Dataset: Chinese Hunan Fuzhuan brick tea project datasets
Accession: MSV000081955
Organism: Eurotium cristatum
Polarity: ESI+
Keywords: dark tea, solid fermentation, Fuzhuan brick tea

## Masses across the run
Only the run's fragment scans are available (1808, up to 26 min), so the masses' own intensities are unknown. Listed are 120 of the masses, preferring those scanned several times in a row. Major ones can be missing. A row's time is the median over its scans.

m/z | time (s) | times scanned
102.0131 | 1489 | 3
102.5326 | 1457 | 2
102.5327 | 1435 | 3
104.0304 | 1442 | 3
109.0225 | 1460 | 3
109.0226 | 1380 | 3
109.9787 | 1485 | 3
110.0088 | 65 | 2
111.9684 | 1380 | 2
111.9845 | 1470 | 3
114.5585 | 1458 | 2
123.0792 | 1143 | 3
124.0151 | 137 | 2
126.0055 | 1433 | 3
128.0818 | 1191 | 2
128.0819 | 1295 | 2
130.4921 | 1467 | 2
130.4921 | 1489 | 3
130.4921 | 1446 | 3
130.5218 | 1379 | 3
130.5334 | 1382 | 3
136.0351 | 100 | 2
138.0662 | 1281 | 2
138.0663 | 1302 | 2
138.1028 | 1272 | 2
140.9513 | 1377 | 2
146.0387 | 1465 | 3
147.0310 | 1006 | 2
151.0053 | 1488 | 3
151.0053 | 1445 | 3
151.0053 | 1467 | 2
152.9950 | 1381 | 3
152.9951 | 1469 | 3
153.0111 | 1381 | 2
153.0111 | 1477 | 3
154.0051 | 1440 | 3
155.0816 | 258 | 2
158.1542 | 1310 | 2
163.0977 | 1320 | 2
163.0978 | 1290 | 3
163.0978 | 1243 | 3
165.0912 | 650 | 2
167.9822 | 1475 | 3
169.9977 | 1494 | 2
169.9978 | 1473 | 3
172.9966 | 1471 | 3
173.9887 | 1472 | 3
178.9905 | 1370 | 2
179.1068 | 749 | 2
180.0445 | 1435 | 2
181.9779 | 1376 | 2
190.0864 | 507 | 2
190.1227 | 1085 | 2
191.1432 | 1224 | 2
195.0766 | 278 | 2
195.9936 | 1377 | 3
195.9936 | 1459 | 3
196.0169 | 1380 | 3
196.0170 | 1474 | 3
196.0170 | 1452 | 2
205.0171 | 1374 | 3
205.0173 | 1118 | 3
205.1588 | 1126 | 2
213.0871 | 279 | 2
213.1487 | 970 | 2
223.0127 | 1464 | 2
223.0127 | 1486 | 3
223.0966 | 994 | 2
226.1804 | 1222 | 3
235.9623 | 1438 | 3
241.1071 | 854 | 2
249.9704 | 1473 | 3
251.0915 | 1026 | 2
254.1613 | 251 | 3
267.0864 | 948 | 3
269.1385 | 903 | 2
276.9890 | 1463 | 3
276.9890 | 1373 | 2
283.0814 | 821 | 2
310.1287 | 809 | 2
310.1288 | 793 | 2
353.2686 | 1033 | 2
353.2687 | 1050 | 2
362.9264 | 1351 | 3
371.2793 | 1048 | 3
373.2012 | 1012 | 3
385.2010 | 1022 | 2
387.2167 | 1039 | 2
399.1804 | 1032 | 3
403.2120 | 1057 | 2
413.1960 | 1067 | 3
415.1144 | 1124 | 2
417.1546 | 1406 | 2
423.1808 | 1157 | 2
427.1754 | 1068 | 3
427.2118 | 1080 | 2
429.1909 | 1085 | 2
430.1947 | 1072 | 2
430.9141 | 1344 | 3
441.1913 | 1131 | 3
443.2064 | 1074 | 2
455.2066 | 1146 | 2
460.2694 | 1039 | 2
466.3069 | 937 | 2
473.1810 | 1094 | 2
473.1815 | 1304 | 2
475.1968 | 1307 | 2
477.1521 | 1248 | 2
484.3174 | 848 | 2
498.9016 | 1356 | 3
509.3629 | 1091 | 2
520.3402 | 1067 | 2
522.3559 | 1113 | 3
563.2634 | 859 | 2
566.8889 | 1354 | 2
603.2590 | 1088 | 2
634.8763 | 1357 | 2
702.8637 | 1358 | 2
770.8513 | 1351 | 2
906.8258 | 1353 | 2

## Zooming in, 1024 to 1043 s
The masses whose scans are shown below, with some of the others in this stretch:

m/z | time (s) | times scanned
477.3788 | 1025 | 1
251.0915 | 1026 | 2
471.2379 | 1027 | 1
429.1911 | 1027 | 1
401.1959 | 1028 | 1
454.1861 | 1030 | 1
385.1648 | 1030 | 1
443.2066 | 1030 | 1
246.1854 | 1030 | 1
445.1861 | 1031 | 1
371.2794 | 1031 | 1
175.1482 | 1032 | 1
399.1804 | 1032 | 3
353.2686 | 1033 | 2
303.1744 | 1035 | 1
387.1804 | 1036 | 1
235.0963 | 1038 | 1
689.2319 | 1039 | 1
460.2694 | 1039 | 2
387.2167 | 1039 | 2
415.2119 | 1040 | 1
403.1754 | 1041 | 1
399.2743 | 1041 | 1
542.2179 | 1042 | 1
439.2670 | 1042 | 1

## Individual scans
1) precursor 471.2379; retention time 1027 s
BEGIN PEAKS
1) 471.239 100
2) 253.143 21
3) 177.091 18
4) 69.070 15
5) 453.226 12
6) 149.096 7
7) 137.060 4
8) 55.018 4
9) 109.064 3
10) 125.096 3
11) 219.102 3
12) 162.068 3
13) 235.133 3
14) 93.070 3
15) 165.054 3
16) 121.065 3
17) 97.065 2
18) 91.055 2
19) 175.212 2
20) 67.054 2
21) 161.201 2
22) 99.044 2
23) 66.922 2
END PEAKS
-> Best ion formula, uncertain: C27H35O7+. (p = 0.90).
Structure candidates for C27H34O7 [M+H]+, most likely first:
  CCCc1c(OCCCOc2ccc3c(c2)OC(CCCC(=O)O)CC3)ccc(C(C)=O)c1O, p=10%
  Cc1cc(O)cc2c1OC(C)(CC(=O)CC1(C(=O)O)CC3C(O)=CC(O)=CC1(C)C3(C)C)CC2 (in silico), p=5%
  CCCc1c(OCCCOc2ccc3c(c2)OC(C)(CCC(=O)O)CC3)ccc(C(C)=O)c1O, p=5%
  not listed, p=80%

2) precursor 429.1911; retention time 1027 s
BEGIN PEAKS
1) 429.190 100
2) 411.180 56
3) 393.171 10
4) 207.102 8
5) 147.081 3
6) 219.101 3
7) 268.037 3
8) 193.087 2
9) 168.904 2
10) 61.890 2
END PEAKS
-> Ion formula C24H29O7+; adduct and structure open. (p = 0.99)

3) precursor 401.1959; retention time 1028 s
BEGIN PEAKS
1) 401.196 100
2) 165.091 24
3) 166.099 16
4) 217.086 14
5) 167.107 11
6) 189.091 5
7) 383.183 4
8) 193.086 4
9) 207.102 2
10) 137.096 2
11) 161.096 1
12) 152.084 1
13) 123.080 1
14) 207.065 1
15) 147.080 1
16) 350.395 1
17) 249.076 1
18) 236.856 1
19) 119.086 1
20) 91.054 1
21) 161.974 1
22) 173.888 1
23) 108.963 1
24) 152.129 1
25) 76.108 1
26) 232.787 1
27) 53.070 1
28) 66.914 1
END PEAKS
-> Best ion formula, uncertain: C23H29O6+. (p = 0.88)

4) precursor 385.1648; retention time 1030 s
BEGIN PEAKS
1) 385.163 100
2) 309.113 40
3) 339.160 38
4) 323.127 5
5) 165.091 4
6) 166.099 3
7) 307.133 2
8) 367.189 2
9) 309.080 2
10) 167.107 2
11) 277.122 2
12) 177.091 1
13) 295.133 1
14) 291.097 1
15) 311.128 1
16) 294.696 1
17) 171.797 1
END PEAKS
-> Ion formula C22H25O6+; adduct and structure open. (p = 0.99)

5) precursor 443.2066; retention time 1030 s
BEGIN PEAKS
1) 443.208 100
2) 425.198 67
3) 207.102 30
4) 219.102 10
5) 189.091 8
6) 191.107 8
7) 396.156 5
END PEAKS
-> Ion formula C25H31O7+; adduct and structure open.

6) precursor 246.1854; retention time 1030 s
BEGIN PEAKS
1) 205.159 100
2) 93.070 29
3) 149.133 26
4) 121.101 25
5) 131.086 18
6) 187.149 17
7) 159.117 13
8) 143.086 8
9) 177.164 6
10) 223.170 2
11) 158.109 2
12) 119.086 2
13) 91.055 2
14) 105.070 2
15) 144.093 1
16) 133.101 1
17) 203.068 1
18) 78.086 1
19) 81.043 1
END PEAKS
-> Ion formula C16H24NO+; adduct and structure open. (p = 0.93)

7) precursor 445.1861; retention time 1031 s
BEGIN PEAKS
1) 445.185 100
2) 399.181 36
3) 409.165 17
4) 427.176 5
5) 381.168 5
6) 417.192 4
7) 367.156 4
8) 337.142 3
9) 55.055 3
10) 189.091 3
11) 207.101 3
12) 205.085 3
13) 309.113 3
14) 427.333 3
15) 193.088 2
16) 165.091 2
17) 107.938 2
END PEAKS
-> Ion C24H29O8+, likely [M+H]+ of C24H28O8; structure open. (p = 0.70)

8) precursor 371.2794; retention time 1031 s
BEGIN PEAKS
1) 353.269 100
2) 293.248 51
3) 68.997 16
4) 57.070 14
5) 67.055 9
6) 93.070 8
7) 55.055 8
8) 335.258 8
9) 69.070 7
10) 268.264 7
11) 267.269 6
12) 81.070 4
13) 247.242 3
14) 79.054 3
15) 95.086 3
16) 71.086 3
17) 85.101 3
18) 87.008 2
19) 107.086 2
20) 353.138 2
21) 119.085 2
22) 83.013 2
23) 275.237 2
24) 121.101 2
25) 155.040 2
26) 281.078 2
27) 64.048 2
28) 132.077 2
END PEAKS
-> Ion C21H39O5+, likely [M+H]+ of C21H38O5; structure open. (p = 0.98)

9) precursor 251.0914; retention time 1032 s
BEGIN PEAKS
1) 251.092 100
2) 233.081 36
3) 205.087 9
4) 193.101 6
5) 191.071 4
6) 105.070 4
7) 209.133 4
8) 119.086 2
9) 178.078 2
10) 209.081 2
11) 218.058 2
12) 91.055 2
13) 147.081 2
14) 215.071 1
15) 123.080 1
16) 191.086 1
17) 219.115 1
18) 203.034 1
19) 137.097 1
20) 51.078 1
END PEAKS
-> Best structure, with high confidence: Citrinin, CC1=C2C(=COC(C)C2C)C(=O)C(C(=O)O)=C1O (C13H14O5, [M+H]+). (p = 0.95).
Structure candidates for C13H14O5 [M+H]+, most likely first:
  Citrinin, CC1=C2C(=COC(C)C2C)C(=O)C(C(=O)O)=C1O, p=95%
  not listed, p=5%

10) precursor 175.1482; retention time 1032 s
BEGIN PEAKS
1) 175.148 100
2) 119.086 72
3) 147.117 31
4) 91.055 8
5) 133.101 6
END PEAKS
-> Ion formula C13H19+; adduct and structure open. (p = 1.00)

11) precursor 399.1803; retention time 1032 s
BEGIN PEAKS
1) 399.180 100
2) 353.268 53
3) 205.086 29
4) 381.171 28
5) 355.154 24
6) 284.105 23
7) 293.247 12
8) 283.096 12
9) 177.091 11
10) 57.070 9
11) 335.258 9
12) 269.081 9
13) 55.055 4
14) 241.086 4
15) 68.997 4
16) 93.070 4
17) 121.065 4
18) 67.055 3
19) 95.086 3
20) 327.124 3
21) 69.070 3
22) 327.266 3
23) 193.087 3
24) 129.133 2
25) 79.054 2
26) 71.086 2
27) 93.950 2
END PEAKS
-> Ion C23H27O6+, likely [M+H]+ of C23H26O6; structure open. (p = 0.80)

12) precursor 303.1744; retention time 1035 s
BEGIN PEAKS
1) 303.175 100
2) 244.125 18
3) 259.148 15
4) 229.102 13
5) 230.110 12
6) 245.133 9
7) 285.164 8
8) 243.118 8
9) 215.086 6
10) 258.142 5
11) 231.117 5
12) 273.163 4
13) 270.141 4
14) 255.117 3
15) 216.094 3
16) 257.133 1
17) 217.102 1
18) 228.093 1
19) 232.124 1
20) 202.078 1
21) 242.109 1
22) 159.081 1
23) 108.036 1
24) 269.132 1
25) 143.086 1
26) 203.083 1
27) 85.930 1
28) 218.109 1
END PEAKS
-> Ion formula C22H23O+; adduct and structure open. (p = 0.98)

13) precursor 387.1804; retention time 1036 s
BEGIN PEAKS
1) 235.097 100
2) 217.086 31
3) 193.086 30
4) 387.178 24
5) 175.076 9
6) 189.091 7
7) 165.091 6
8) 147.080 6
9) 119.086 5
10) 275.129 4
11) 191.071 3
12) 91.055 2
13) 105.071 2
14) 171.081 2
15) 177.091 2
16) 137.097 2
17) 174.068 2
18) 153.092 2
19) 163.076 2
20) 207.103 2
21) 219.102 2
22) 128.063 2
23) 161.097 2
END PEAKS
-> Ion formula C22H27O6+; adduct and structure open. (p = 0.99)

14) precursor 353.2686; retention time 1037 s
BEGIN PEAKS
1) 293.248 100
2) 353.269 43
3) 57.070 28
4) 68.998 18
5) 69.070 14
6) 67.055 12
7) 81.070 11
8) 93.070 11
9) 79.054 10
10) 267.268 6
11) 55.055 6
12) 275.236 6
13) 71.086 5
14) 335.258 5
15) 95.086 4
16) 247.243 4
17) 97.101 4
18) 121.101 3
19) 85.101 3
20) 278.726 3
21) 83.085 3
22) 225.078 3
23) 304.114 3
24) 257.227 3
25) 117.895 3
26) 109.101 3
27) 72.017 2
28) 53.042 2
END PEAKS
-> Appears at about the same time as scan 8, and together they fit one molecule, C21H38O5, as [M+H]+ there and [M+H-H2O]+ here. The ion is then C21H37O4+.

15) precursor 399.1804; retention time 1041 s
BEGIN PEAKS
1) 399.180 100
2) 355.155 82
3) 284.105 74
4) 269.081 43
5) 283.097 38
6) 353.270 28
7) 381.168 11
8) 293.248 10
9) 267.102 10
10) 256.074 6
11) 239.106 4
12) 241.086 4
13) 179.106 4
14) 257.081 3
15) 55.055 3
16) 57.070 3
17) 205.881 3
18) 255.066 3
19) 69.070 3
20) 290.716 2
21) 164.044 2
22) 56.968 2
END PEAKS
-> Best ion formula, uncertain: C23H27O6+. (p = 0.81)

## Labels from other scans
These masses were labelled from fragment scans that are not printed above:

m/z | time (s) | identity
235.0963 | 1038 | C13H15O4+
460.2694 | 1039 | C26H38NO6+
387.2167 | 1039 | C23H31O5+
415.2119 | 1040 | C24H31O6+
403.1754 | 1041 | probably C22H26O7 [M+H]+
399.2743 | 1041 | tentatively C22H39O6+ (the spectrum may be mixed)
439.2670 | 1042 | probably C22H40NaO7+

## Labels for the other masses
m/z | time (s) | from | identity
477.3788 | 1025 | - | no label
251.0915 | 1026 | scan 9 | Citrinin, C13H14O5 [M+H]+
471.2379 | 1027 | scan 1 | tentatively C27H35O7+
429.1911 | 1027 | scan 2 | C24H29O7+
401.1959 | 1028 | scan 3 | tentatively C23H29O6+
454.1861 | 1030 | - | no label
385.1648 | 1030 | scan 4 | C22H25O6+
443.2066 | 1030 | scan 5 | probably C25H31O7+
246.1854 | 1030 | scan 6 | C16H24NO+
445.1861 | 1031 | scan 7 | probably C24H28O8 [M+H]+
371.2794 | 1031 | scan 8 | probably C21H38O5 [M+H]+
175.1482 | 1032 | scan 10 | C13H19+
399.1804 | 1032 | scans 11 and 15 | probably C23H26O6 [M+H]+
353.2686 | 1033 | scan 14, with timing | probably [M+H-H2O]+ of the molecule that gives 371.2794 (C21H38O5)
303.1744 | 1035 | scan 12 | C22H23O+
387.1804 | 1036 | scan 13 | C22H27O6+
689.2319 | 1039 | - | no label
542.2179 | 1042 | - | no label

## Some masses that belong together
- At 1031 s, 2 masses probably come from one molecule, C21H38O5: 371.2794 [M+H]+ and 353.2686 [M+H-H2O]+.